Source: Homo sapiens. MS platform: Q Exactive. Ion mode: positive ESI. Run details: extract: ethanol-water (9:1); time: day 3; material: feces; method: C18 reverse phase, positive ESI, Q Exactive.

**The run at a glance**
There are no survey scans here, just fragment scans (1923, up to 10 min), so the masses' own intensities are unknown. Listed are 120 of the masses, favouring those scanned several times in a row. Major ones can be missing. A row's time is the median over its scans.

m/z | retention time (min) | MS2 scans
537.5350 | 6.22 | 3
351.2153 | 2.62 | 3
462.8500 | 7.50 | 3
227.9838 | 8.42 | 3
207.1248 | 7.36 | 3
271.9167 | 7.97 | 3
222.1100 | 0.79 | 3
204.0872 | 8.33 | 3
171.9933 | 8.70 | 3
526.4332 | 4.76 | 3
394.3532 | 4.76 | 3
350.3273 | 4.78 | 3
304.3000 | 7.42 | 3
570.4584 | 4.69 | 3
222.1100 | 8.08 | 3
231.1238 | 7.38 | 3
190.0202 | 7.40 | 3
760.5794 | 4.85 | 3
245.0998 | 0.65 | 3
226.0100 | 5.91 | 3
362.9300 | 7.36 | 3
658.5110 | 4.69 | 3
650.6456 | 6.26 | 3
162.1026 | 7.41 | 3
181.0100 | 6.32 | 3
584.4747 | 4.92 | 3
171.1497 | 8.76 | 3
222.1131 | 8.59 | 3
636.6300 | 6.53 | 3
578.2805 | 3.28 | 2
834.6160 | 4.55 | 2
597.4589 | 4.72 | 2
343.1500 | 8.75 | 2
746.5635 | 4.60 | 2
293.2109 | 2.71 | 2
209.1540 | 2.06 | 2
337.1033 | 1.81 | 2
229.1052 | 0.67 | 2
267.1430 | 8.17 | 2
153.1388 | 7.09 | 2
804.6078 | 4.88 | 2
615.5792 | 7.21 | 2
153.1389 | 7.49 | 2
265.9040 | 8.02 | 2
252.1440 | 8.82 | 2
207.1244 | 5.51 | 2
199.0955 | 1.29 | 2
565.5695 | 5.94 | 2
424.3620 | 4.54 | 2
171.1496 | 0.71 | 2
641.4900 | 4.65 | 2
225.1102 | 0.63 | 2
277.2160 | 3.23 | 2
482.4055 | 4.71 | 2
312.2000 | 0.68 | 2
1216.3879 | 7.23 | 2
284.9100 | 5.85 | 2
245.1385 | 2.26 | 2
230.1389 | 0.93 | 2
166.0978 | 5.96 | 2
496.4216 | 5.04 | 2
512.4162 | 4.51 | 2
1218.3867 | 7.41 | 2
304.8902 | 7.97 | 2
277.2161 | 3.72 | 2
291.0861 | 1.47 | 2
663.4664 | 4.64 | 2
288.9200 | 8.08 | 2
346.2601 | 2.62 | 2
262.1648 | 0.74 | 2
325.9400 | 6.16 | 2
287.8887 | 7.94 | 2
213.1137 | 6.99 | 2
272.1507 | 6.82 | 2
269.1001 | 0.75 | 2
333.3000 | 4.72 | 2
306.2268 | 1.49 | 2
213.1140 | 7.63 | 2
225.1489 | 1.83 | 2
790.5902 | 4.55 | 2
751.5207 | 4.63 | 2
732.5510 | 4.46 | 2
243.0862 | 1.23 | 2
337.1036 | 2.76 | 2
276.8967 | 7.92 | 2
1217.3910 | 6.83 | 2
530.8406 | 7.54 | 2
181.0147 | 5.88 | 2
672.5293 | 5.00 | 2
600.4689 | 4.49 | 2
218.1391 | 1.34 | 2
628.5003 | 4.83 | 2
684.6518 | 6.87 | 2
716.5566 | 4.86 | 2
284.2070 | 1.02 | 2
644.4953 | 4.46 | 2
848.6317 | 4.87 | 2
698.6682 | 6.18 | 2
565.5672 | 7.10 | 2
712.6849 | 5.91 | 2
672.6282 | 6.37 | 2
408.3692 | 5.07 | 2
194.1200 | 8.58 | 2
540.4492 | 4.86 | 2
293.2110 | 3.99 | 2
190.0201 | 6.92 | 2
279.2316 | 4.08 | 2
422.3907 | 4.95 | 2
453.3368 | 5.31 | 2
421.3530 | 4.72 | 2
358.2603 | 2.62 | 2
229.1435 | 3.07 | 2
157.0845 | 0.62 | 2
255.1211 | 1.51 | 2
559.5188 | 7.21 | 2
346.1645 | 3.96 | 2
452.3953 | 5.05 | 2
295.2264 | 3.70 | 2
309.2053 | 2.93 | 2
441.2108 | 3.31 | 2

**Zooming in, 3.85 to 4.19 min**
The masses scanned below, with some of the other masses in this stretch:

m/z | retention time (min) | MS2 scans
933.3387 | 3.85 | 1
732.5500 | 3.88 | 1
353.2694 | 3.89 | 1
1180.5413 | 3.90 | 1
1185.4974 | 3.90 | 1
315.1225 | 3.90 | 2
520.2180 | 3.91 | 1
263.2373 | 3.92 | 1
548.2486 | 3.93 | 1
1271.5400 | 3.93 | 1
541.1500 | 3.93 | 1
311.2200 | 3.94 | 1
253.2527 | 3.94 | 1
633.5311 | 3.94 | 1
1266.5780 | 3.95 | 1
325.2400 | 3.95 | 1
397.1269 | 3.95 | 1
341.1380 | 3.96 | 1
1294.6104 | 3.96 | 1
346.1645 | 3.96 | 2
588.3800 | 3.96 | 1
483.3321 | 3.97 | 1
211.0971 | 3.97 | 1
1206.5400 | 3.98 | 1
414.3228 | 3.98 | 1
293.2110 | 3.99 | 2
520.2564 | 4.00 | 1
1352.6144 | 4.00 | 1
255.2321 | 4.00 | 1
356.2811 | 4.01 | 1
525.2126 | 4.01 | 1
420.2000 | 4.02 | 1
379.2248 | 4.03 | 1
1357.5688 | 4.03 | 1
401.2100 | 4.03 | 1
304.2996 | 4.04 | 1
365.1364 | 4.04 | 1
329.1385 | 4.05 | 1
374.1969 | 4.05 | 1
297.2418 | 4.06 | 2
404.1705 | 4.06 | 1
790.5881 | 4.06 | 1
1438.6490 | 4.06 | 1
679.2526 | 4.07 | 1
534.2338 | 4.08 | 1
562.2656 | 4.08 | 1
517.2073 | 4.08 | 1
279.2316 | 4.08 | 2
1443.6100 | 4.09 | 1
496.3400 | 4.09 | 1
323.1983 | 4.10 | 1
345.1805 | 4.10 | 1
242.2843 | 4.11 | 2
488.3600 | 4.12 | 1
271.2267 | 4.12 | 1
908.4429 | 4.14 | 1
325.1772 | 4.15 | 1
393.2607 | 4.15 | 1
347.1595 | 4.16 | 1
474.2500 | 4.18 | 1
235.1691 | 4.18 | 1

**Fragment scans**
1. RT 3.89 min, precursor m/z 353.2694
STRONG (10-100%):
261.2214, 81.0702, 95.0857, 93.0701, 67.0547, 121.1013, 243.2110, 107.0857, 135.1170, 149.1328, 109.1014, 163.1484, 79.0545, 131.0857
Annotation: A weak lead: MG 18:3, C21H36O4, [M+H]+. (p = 0.57).
Peaks: m/z 261.2214 C18H29O+ loss of C3H8O3; m/z 243.2110 C18H27+; m/z 163.1484 C12H19+; m/z 149.1328 C11H17+; m/z 135.1170 C10H15+; m/z 131.0857 C10H11+; m/z 121.1013 C9H13+; m/z 109.1014 C8H13+; m/z 107.0857 C8H11+; m/z 95.0857 C7H11+; m/z 93.0701 C7H9+; m/z 81.0702 C6H9+; m/z 79.0545 C6H7+; m/z 67.0547 C5H7+

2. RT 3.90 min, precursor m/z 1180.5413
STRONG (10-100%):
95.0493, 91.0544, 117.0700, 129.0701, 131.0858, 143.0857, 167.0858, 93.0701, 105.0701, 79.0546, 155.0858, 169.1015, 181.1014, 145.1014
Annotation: Small ions: 169.1015 C13H13+, 155.0858 C12H11+, 145.1014 C11H13+, 143.0857 C11H11+, 131.0858 C10H11+, 129.0701 C10H9+, 117.0700 C9H9+, 105.0701 C8H9+, 93.0701 C7H9+, 91.0544 C7H7+, 79.0546 C6H7+. Often a marker: 91.0544 (benzyl or tropylium); isomers are possible. Formula: undetermined. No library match.

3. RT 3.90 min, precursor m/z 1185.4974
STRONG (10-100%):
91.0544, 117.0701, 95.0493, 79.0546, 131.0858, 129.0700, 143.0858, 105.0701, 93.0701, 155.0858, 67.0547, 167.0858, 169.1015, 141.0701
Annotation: Small ions: 169.1015 C13H13+, 155.0858 C12H11+, 143.0858 C11H11+, 141.0701 C11H9+, 131.0858 C10H11+, 129.0700 C10H9+, 117.0701 C9H9+, 105.0701 C8H9+, 93.0701 C7H9+, 91.0544 C7H7+, 79.0546 C6H7+, 67.0547 C5H7+. Often a marker: 91.0544 (benzyl or tropylium); isomers are possible. Formula: undetermined. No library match.

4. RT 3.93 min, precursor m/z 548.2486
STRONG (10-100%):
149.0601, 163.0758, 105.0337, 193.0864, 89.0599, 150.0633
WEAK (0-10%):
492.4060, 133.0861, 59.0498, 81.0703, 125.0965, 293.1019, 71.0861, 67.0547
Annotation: Best ion formula, uncertain: C28H38NO10+. (p = 0.57).
Peaks: m/z 293.1019 C15H17O6+; m/z 193.0864 C11H13O3+; m/z 163.0758 C10H11O2+; m/z 149.0601 C9H9O2+; m/z 133.0861 C6H13O3+; m/z 125.0965 C8H13O+; m/z 105.0337 C7H5O+; m/z 89.0599 C4H9O2+; m/z 81.0703 C6H9+; m/z 71.0861 C5H11+; m/z 67.0547 C5H7+; m/z 59.0498 C3H7O+

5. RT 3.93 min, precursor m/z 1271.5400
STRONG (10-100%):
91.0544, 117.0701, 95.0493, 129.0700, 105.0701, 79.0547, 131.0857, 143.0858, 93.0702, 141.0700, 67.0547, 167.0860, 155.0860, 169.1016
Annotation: Small ions: 169.1016 C13H13+, 155.0860 C12H11+, 143.0858 C11H11+, 141.0700 C11H9+, 131.0857 C10H11+, 129.0700 C10H9+, 117.0701 C9H9+, 105.0701 C8H9+, 93.0702 C7H9+, 91.0544 C7H7+, 79.0547 C6H7+, 67.0547 C5H7+. Often a marker: 91.0544 (benzyl or tropylium); isomers are possible. Formula: undetermined. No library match.

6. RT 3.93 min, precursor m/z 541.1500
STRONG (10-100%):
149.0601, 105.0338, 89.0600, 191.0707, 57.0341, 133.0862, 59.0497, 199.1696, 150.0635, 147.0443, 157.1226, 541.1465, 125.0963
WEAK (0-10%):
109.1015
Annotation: Small ions: 109.1015 C8H13+, 89.0600 C4H9O2+, 59.0497 C3H7O+, 57.0341 C3H5O+. Often a marker: 89.0600 (polyethylene glycol unit); isomers are possible. Tentative formulas, best first: C31H25O9+, score 0.20. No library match.

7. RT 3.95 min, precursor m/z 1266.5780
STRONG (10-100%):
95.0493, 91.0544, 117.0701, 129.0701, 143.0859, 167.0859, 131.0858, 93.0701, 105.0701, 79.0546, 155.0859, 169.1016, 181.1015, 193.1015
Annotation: Small ions: 169.1016 C13H13+, 155.0859 C12H11+, 143.0859 C11H11+, 131.0858 C10H11+, 129.0701 C10H9+, 117.0701 C9H9+, 105.0701 C8H9+, 93.0701 C7H9+, 91.0544 C7H7+, 79.0546 C6H7+. Often a marker: 91.0544 (benzyl or tropylium); isomers are possible. Formula: undetermined. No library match.

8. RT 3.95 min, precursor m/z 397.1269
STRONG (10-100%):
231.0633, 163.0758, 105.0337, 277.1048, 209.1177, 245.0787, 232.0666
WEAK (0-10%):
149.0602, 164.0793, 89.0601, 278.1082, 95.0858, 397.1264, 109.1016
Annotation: Best ion formula, uncertain: C20H22NaO7+. A better scan would help confirm this. (p = 0.70).
Peaks: m/z 397.1264 precursor; m/z 277.1048 C13H18NaO5+; m/z 245.0787 C12H14NaO4+; m/z 231.0633 C11H12NaO4+; m/z 209.1177 C12H17O3+; m/z 163.0758 C10H11O2+; m/z 149.0602 C9H9O2+; m/z 105.0337 C7H5O+; m/z 89.0601 C4H9O2+

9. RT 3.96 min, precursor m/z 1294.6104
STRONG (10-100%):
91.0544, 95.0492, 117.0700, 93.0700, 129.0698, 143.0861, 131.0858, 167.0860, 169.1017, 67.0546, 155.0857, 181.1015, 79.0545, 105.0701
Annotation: Small ions: 169.1017 C13H13+, 155.0857 C12H11+, 143.0861 C11H11+, 131.0858 C10H11+, 129.0698 C10H9+, 117.0700 C9H9+, 105.0701 C8H9+, 93.0700 C7H9+, 91.0544 C7H7+, 79.0545 C6H7+, 67.0546 C5H7+. Often a marker: 91.0544 (benzyl or tropylium); isomers are possible. Formula: undetermined. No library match.

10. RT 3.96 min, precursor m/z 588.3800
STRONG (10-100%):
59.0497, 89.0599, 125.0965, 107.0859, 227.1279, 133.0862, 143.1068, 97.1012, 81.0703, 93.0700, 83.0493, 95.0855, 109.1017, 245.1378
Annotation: Small ions: 109.1017 C8H13+, 107.0859 C8H11+, 97.1012 C7H13+, 95.0855 C7H11+, 93.0700 C7H9+, 89.0599 C4H9O2+, 81.0703 C6H9+, 59.0497 C3H7O+. Often a marker: 89.0599 (polyethylene glycol unit); isomers are possible. Formula: undetermined. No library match.

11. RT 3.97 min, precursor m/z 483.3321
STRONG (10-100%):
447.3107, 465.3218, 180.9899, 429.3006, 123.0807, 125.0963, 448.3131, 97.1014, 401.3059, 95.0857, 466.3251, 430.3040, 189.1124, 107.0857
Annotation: Ion formula C27H47O7+; adduct and structure open. A better scan would help confirm this. (p = 0.92).
Peaks: m/z 465.3218 C27H45O6+ loss of H2O; m/z 447.3107 C27H43O5+ loss of 2 H2O; m/z 429.3006 C27H41O4+ loss of 3 H2O; m/z 401.3059 C26H41O3+; m/z 189.1124 C9H17O4+; m/z 125.0963 C8H13O+; m/z 123.0807 C8H11O+; m/z 107.0857 C8H11+; m/z 97.1014 C7H13+; m/z 95.0857 C7H11+

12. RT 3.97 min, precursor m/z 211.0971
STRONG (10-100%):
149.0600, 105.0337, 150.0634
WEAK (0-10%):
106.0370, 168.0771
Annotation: Tentatively 2-(2-Hydroxyethoxy)ethyl benzoate, O=C(OCCOCCO)c1ccccc1 or a related isomer (C11H14O4, [M+H]+). (p = 0.52). Likely class: Benzene and substituted derivatives.
Peaks: m/z 149.0600 C9H9O2+ loss of C2H6O2; m/z 105.0337 C7H5O+
Structure candidates for C11H14O4 [M+H]+, most likely first: 2-(2-Hydroxyethoxy)ethyl benzoate, O=C(OCCOCCO)c1ccccc1 0.44; none of these 0.56

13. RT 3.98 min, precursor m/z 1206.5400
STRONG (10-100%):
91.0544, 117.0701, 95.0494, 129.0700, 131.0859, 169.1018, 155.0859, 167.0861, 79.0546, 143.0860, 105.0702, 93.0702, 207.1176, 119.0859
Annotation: Small ions: 169.1018 C13H13+, 155.0859 C12H11+, 143.0860 C11H11+, 131.0859 C10H11+, 129.0700 C10H9+, 119.0859 C9H11+, 117.0701 C9H9+, 105.0702 C8H9+, 93.0702 C7H9+, 91.0544 C7H7+, 79.0546 C6H7+. Often a marker: 91.0544 (benzyl or tropylium); isomers are possible. Formula: undetermined. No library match.

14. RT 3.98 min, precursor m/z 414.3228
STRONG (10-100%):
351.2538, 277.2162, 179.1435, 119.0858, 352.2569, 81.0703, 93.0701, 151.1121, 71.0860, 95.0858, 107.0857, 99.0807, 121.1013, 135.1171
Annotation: C23H44NO5+; most likely C23H40O5 as [M+NH4]+. No structure assigned. (p = 0.88).
Peaks: m/z 351.2538 C21H35O4+; m/z 179.1435 C12H19O+; m/z 151.1121 C10H15O+; m/z 135.1171 C10H15+; m/z 121.1013 C9H13+; m/z 119.0858 C9H11+; m/z 107.0857 C8H11+; m/z 99.0807 C6H11O+; m/z 95.0858 C7H11+; m/z 93.0701 C7H9+; m/z 81.0703 C6H9+; m/z 71.0860 C5H11+

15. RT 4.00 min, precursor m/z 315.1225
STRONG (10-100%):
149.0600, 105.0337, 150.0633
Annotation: [M+H]+ of C18H18O5, probably Diethylene glycol dibenzoate, O=C(OCCOCCOC(=O)c1ccccc1)c1ccccc1. (p = 0.84).
Peaks: m/z 149.0600 C9H9O2+; m/z 105.0337 C7H5O+ benzoyl
Structure candidates for C18H18O5 [M+H]+, most likely first: Diethylene glycol dibenzoate, O=C(OCCOCCOC(=O)c1ccccc1)c1ccccc1 0.84; none of these 0.16

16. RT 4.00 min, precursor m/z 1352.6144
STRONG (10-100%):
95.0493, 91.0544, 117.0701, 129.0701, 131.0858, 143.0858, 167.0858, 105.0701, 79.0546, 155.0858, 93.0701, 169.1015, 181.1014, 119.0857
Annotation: Small ions: 169.1015 C13H13+, 155.0858 C12H11+, 143.0858 C11H11+, 131.0858 C10H11+, 129.0701 C10H9+, 119.0857 C9H11+, 117.0701 C9H9+, 105.0701 C8H9+, 93.0701 C7H9+, 91.0544 C7H7+, 79.0546 C6H7+. Often a marker: 91.0544 (benzyl or tropylium); isomers are possible. Formula: undetermined. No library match.

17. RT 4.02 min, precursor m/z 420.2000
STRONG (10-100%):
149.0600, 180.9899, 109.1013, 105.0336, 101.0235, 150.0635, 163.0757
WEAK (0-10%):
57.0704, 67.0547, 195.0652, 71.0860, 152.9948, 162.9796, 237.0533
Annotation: Small ions: 109.1013 C8H13+, 101.0235 C4H5O3+, 71.0860 C5H11+, 67.0547 C5H7+, 57.0704 C4H9+. Formula: undetermined. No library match.

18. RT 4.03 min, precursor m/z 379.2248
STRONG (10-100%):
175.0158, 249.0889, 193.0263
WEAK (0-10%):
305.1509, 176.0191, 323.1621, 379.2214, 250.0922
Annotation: Tentative formulas, best first: C18H36O6P+, score 0.54. If right, neutral C18H35O6P, [M+H]+. If C18H36O6P+: fragments: 323.1621 C14H28O6P+, 305.1509 C14H26O5P+, 249.0889 C10H18O5P+, 193.0263 C6H10O5P+, 175.0158 C6H8O4P+. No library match.

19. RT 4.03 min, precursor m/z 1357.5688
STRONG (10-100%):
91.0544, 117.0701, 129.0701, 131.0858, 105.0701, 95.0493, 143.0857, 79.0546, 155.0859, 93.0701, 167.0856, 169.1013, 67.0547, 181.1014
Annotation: Small ions: 169.1013 C13H13+, 155.0859 C12H11+, 143.0857 C11H11+, 131.0858 C10H11+, 129.0701 C10H9+, 117.0701 C9H9+, 105.0701 C8H9+, 93.0701 C7H9+, 91.0544 C7H7+, 79.0546 C6H7+, 67.0547 C5H7+. Often a marker: 91.0544 (benzyl or tropylium); isomers are possible. Formula: undetermined. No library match.

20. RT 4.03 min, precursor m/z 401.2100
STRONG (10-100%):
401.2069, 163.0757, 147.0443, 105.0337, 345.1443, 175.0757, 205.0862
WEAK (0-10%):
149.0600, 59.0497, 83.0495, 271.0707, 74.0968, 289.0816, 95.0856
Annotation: Small ions: 95.0856 C7H11+, 74.0968 C4H12N+, 59.0497 C3H7O+. Formula: undetermined. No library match.

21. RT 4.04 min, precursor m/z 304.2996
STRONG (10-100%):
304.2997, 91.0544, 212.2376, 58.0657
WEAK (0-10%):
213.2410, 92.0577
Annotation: Tentatively Benzododecinium, CCCCCCCCCCCC[N+](C)(C)Cc1ccccc1 or a related isomer (C21H38N, [M]+). (p = 0.55). Likely class: Benzene and substituted derivatives.
Peaks: m/z 304.2997 precursor; m/z 212.2376 C14H30N+ loss of C7H8; m/z 91.0544 C7H7+; m/z 58.0657 C3H8N+

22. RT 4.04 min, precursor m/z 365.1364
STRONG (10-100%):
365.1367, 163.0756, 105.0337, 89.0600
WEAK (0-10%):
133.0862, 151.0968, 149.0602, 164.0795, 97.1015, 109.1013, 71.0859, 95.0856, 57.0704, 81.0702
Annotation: Likely Di(propylene glycol) dibenzoate, CC(COCC(C)OC(=O)c1ccccc1)OC(=O)c1ccccc1 or a close isomer (C20H22O5, [M+Na]+). This ion alone may not settle the call. (p = 0.71).
Peaks: m/z 365.1367 precursor; m/z 163.0756 C10H11O2+; m/z 151.0968 C6H15O4+; m/z 149.0602 C9H9O2+; m/z 109.1013 C8H13+; m/z 105.0337 C7H5O+; m/z 97.1015 C7H13+; m/z 95.0856 C7H11+; m/z 81.0702 C6H9+; m/z 71.0859 C5H11+; m/z 57.0704 C4H9+

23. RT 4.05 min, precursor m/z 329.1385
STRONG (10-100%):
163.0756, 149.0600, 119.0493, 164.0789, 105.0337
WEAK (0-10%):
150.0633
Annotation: [M+H]+ of C19H20O5; best candidate, uncertain: 2-(2-benzoyloxyethoxy)ethyl 4-methylbenzoate, Cc1ccc(C(=O)OCCOCCOC(=O)c2ccccc2)cc1. (p = 0.62). Likely class: Benzene and substituted derivatives.
Peaks: m/z 163.0756 C10H11O2+; m/z 149.0600 C9H9O2+; m/z 119.0493 C8H7O+; m/z 105.0337 C7H5O+
Structure candidates for C19H20O5 [M+H]+, most likely first: 2-(2-benzoyloxyethoxy)ethyl 4-methylbenzoate, Cc1ccc(C(=O)OCCOCCOC(=O)c2ccccc2)cc1 0.62; none of these 0.38

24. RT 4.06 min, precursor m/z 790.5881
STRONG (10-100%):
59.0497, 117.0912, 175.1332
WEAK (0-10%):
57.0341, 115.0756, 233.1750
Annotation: [M+NH4]+ of C39H80O14, probably CC(O)COC(C)COC(C)COC(C)COC(C)COC(C)COC(C)COC(C)COC(C)COC(C)COC(C)COC(C)COC(C)CO. (p = 0.77). Likely class: Organooxygen compounds.
Peaks: m/z 233.1750 C12H25O4+; m/z 175.1332 C9H19O3+; m/z 117.0912 C6H13O2+; m/z 115.0756 C6H11O2+; m/z 59.0497 C3H7O+; m/z 57.0341 C3H5O+
Structure candidates for C39H80O14 [M+NH4]+, most likely first: CC(O)COC(C)COC(C)COC(C)COC(C)COC(C)COC(C)COC(C)COC(C)COC(C)COC(C)COC(C)COC(C)CO 0.77; none of these 0.23

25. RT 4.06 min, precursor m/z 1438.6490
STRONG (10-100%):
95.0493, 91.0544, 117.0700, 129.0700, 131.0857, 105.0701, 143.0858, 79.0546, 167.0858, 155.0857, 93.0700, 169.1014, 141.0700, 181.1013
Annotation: Small ions: 169.1014 C13H13+, 155.0857 C12H11+, 143.0858 C11H11+, 141.0700 C11H9+, 131.0857 C10H11+, 129.0700 C10H9+, 117.0700 C9H9+, 105.0701 C8H9+, 93.0700 C7H9+, 91.0544 C7H7+, 79.0546 C6H7+. Often a marker: 91.0544 (benzyl or tropylium); isomers are possible. Formula: undetermined. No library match.

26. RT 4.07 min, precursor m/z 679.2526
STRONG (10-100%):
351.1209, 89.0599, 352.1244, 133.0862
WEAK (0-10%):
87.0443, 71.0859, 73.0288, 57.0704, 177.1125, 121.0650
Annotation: Elutes with scan 23, and together they fit one molecule, C19H20O5, as [M+H]+ there and [2M+Na]+ here. That would make the ion C38H40NaO10+.
Peaks: m/z 351.1209 C19H20NaO5+; m/z 87.0443 C4H7O2+; m/z 73.0288 C3H5O2+; m/z 71.0859 C5H11+

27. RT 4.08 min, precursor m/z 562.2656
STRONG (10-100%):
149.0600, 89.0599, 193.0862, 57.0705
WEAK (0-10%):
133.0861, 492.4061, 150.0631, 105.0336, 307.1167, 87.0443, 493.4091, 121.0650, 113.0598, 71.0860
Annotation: Best ion formula, uncertain: C29H40NO10+. (p = 0.57).
Peaks: m/z 307.1167 C16H19O6+; m/z 193.0862 C11H13O3+; m/z 149.0600 C9H9O2+; m/z 133.0861 C6H13O3+; m/z 105.0336 C7H5O+; m/z 89.0599 C4H9O2+; m/z 87.0443 C4H7O2+; m/z 57.0705 C4H9+

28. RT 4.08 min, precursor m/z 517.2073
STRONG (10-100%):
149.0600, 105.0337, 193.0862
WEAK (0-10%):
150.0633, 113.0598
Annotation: Best ion formula, uncertain: C27H33O10+. (p = 0.90). Likely class: Benzene and substituted derivatives.
Peaks: m/z 193.0862 C11H13O3+; m/z 149.0600 C9H9O2+; m/z 113.0598 C6H9O2+; m/z 105.0337 C7H5O+

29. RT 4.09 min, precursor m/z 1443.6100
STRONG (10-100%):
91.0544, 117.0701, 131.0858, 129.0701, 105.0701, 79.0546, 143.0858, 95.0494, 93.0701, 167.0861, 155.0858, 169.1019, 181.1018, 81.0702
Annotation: Small ions: 169.1019 C13H13+, 155.0858 C12H11+, 143.0858 C11H11+, 131.0858 C10H11+, 129.0701 C10H9+, 117.0701 C9H9+, 105.0701 C8H9+, 93.0701 C7H9+, 91.0544 C7H7+, 81.0702 C6H9+, 79.0546 C6H7+. Often a marker: 91.0544 (benzyl or tropylium); isomers are possible. Formula: undetermined. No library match.

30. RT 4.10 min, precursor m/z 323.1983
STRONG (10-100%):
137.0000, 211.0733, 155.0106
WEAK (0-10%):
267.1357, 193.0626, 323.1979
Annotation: [M+H]+ of C15H31O5P, probably butyl 3-dibutoxyphosphorylpropanoate, CCCCOC(=O)CCP(=O)(OCCCC)OCCCC. (p = 0.73). Likely class: Organic phosphonic acids and derivatives.
Peaks: m/z 323.1979 precursor; m/z 267.1357 C11H24O5P+ loss of C4H8; m/z 211.0733 C7H16O5P+; m/z 193.0626 C7H14O4P+; m/z 155.0106 C3H8O5P+; m/z 137.0000 C3H6O4P+
Structure candidates for C15H31O5P [M+H]+, most likely first: butyl 3-dibutoxyphosphorylpropanoate, CCCCOC(=O)CCP(=O)(OCCCC)OCCCC 0.73; none of these 0.27

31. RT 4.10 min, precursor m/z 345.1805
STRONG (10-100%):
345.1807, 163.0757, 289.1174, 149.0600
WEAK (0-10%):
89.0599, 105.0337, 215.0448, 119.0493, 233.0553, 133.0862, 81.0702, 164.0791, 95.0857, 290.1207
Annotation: Elutes with scan 30, and together they fit one molecule, C15H31O5P, as [M+H]+ there and [M+Na]+ here. Without that clue: Neutral losses: C4H8 to 289.1174. Small ions: 95.0857 C7H11+, 89.0599 C4H9O2+, 81.0702 C6H9+. Often a marker: 89.0599 (polyethylene glycol unit); isomers are possible. Tentative formulas, best first: C19H25N2O4+, score 0.42. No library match.

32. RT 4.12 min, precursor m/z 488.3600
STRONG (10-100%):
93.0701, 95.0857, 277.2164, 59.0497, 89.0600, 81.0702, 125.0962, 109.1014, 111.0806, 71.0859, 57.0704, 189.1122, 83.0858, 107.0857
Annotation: [M+NH4]+ of C26H46O7; best candidate, uncertain: CC(C)(C)CC(C)(C)c1ccc(OCCOCCOCCOCCOCCOCCO)cc1. A better scan would help confirm this. (p = 0.62).
Peaks: m/z 189.1122 C9H17O4+; m/z 125.0962 C8H13O+; m/z 111.0806 C7H11O+; m/z 109.1014 C8H13+; m/z 107.0857 C8H11+; m/z 95.0857 C7H11+; m/z 93.0701 C7H9+; m/z 83.0858 C6H11+; m/z 81.0702 C6H9+; m/z 71.0859 C5H11+; m/z 59.0497 C3H7O+; m/z 57.0704 C4H9+
Structure candidates for C26H46O7 [M+NH4]+, most likely first: CC(C)(C)CC(C)(C)c1ccc(OCCOCCOCCOCCOCCOCCO)cc1 0.62; none of these 0.38

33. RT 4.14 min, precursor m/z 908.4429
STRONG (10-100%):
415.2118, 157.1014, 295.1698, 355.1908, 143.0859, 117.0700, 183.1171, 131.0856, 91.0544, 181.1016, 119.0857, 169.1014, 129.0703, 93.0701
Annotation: Small ions: 169.1014 C13H13+, 157.1014 C12H13+, 143.0859 C11H11+, 131.0856 C10H11+, 129.0703 C10H9+, 119.0857 C9H11+, 117.0700 C9H9+, 93.0701 C7H9+, 91.0544 C7H7+. Often a marker: 91.0544 (benzyl or tropylium); isomers are possible. Formula: undetermined. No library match.

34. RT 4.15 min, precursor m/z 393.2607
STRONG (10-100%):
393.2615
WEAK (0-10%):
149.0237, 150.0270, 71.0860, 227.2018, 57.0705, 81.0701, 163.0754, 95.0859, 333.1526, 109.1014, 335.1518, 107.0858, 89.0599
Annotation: C21H38NaO5+; most likely C21H38O5 as [M+Na]+. No structure assigned. (p = 0.77).
Peaks: m/z 393.2615 precursor; m/z 227.2018 C14H27O2+; m/z 163.0754 C10H11O2+; m/z 109.1014 C8H13+; m/z 107.0858 C8H11+; m/z 95.0859 C7H11+; m/z 81.0701 C6H9+; m/z 71.0860 C5H11+; m/z 57.0705 C4H9+

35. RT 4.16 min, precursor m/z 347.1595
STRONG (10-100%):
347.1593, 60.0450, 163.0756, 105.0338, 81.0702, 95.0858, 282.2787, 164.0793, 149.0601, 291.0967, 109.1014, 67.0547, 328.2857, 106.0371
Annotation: C14H29NaO6P+; most likely C14H29O6P as [M+Na]+. No structure assigned. A better scan would help confirm this. (p = 0.90).
Peaks: m/z 347.1593 precursor; m/z 291.0967 C10H21NaO6P+ loss of C4H8; m/z 163.0756 C10H11O2+; m/z 149.0601 C9H9O2+; m/z 109.1014 C8H13+; m/z 105.0338 C7H5O+; m/z 95.0858 C7H11+; m/z 81.0702 C6H9+; m/z 67.0547 C5H7+
Structure candidates for C14H29O6P [M+Na]+, most likely first: CCCCOC(=O)COP(=O)(OCCCC)OCCCC (in silico) 0.16; none of these 0.84

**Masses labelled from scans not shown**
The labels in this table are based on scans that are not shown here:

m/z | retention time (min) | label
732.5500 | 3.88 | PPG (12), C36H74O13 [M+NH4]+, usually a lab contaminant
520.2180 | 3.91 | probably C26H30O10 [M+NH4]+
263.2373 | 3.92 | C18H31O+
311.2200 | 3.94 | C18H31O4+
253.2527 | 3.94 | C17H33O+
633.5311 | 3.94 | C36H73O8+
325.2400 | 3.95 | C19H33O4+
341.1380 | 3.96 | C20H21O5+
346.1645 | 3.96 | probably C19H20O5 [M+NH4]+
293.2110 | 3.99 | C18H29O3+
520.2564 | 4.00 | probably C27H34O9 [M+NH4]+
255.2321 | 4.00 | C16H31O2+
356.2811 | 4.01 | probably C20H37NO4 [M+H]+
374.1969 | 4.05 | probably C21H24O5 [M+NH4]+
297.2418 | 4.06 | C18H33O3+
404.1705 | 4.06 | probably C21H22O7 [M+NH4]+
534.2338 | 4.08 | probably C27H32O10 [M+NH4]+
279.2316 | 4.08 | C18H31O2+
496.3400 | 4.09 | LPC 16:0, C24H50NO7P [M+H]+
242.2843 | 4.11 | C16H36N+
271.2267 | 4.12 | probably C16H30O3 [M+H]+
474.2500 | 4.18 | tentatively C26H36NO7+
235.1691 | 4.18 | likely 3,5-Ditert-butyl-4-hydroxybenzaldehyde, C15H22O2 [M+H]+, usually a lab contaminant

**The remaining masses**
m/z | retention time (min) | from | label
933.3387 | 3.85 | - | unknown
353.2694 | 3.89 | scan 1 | tentatively MG 18:3, C21H36O4 [M+H]+
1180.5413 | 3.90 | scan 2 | unknown
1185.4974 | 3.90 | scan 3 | unknown
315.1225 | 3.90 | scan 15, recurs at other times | likely Diethylene glycol dibenzoate, C18H18O5 [M+H]+, usually a lab contaminant (perhaps background, or a peak's tail)
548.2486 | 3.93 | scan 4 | tentatively C28H38NO10+
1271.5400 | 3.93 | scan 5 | unknown
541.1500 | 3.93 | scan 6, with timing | probably [M+K]+ of the molecule that gives 520.2180 (C26H30O10)
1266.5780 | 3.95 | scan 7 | unknown
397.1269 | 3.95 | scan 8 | tentatively C20H22NaO7+
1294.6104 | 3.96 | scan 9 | unknown
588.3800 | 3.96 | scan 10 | unknown
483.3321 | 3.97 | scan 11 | probably C27H47O7+
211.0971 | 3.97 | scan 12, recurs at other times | tentatively 2-(2-Hydroxyethoxy)ethyl benzoate or an isomer, C11H14O4 [M+H]+, usually a lab contaminant (perhaps background, or a peak's tail)
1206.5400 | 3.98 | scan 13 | unknown
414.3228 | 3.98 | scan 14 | probably C23H40O5 [M+NH4]+
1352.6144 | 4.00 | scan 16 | unknown
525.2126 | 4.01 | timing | probably [M+Na]+ of the molecule that gives 520.2564 (C27H34O9)
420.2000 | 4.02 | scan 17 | unknown
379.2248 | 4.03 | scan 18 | unknown
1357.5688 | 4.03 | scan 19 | unknown
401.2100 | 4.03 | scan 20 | unknown
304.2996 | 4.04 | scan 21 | tentatively Benzododecinium or an isomer, C21H38N [M]+, usually a lab contaminant
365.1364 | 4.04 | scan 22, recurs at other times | likely Di(propylene glycol) dibenzoate or an isomer, C20H22O5 [M+Na]+, usually a lab contaminant (perhaps background, or a peak's tail)
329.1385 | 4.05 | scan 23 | tentatively 2-(2-benzoyloxyethoxy)ethyl 4-methylbenzoate, C19H20O5 [M+H]+, usually a lab contaminant
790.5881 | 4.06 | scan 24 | likely CC(O)COC(C)COC(C)COC(C)COC(C)COC(C)COC(C)COC(C)COC(C)COC(C)COC(C)COC(C)COC(C)CO, C39H80O14 [M+NH4]+, usually a lab contaminant
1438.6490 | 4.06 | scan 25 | unknown
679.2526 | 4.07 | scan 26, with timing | probably [2M+Na]+ of the molecule that gives 329.1385 (tentatively 2-(2-benzoyloxyethoxy)ethyl 4-methylbenzoate), usually a lab contaminant
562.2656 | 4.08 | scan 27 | tentatively C29H40NO10+
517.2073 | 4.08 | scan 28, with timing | probably [M+H]+ of the molecule that gives 534.2338 (C27H32O10)
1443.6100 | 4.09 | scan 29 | unknown
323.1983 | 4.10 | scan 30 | likely butyl 3-dibutoxyphosphorylpropanoate, C15H31O5P [M+H]+, usually a lab contaminant
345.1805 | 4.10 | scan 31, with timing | probably [M+Na]+ of the molecule that gives 323.1983 (likely butyl 3-dibutoxyphosphorylpropanoate), usually a lab contaminant
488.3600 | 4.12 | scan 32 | tentatively CC(C)(C)CC(C)(C)c1ccc(OCCOCCOCCOCCOCCOCCO)cc1, C26H46O7 [M+NH4]+, usually a lab contaminant
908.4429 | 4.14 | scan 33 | unknown
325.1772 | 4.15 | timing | probably [M+H]+ of the molecule that gives 347.1595 (C14H29O6P)
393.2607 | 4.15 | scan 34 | probably C21H38O5 [M+Na]+
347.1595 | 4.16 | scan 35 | probably C14H29O6P [M+Na]+

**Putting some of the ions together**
- At 3.91 min, 2 masses probably come from one molecule, C26H30O10: 520.2180 [M+NH4]+ and 541.1500 [M+K]+.
- At 4.00 min, 2 masses probably come from one molecule, C27H34O9: 520.2564 [M+NH4]+ and 525.2126 [M+Na]+.
- At 4.05 min, 2 masses probably come from one molecule, tentatively 2-(2-benzoyloxyethoxy)ethyl 4-methylbenzoate (C19H20O5), usually a lab contaminant: 329.1385 [M+H]+ and 679.2526 [2M+Na]+.
- At 4.08 min, 2 masses probably come from one molecule, C27H32O10: 534.2338 [M+NH4]+ and 517.2073 [M+H]+.
- At 4.10 min, 2 masses probably come from one molecule, likely butyl 3-dibutoxyphosphorylpropanoate (C15H31O5P), usually a lab contaminant: 323.1983 [M+H]+ and 345.1805 [M+Na]+.
- At 4.16 min, 2 masses probably come from one molecule, C14H29O6P: 347.1595 [M+Na]+ and 325.1772 [M+H]+.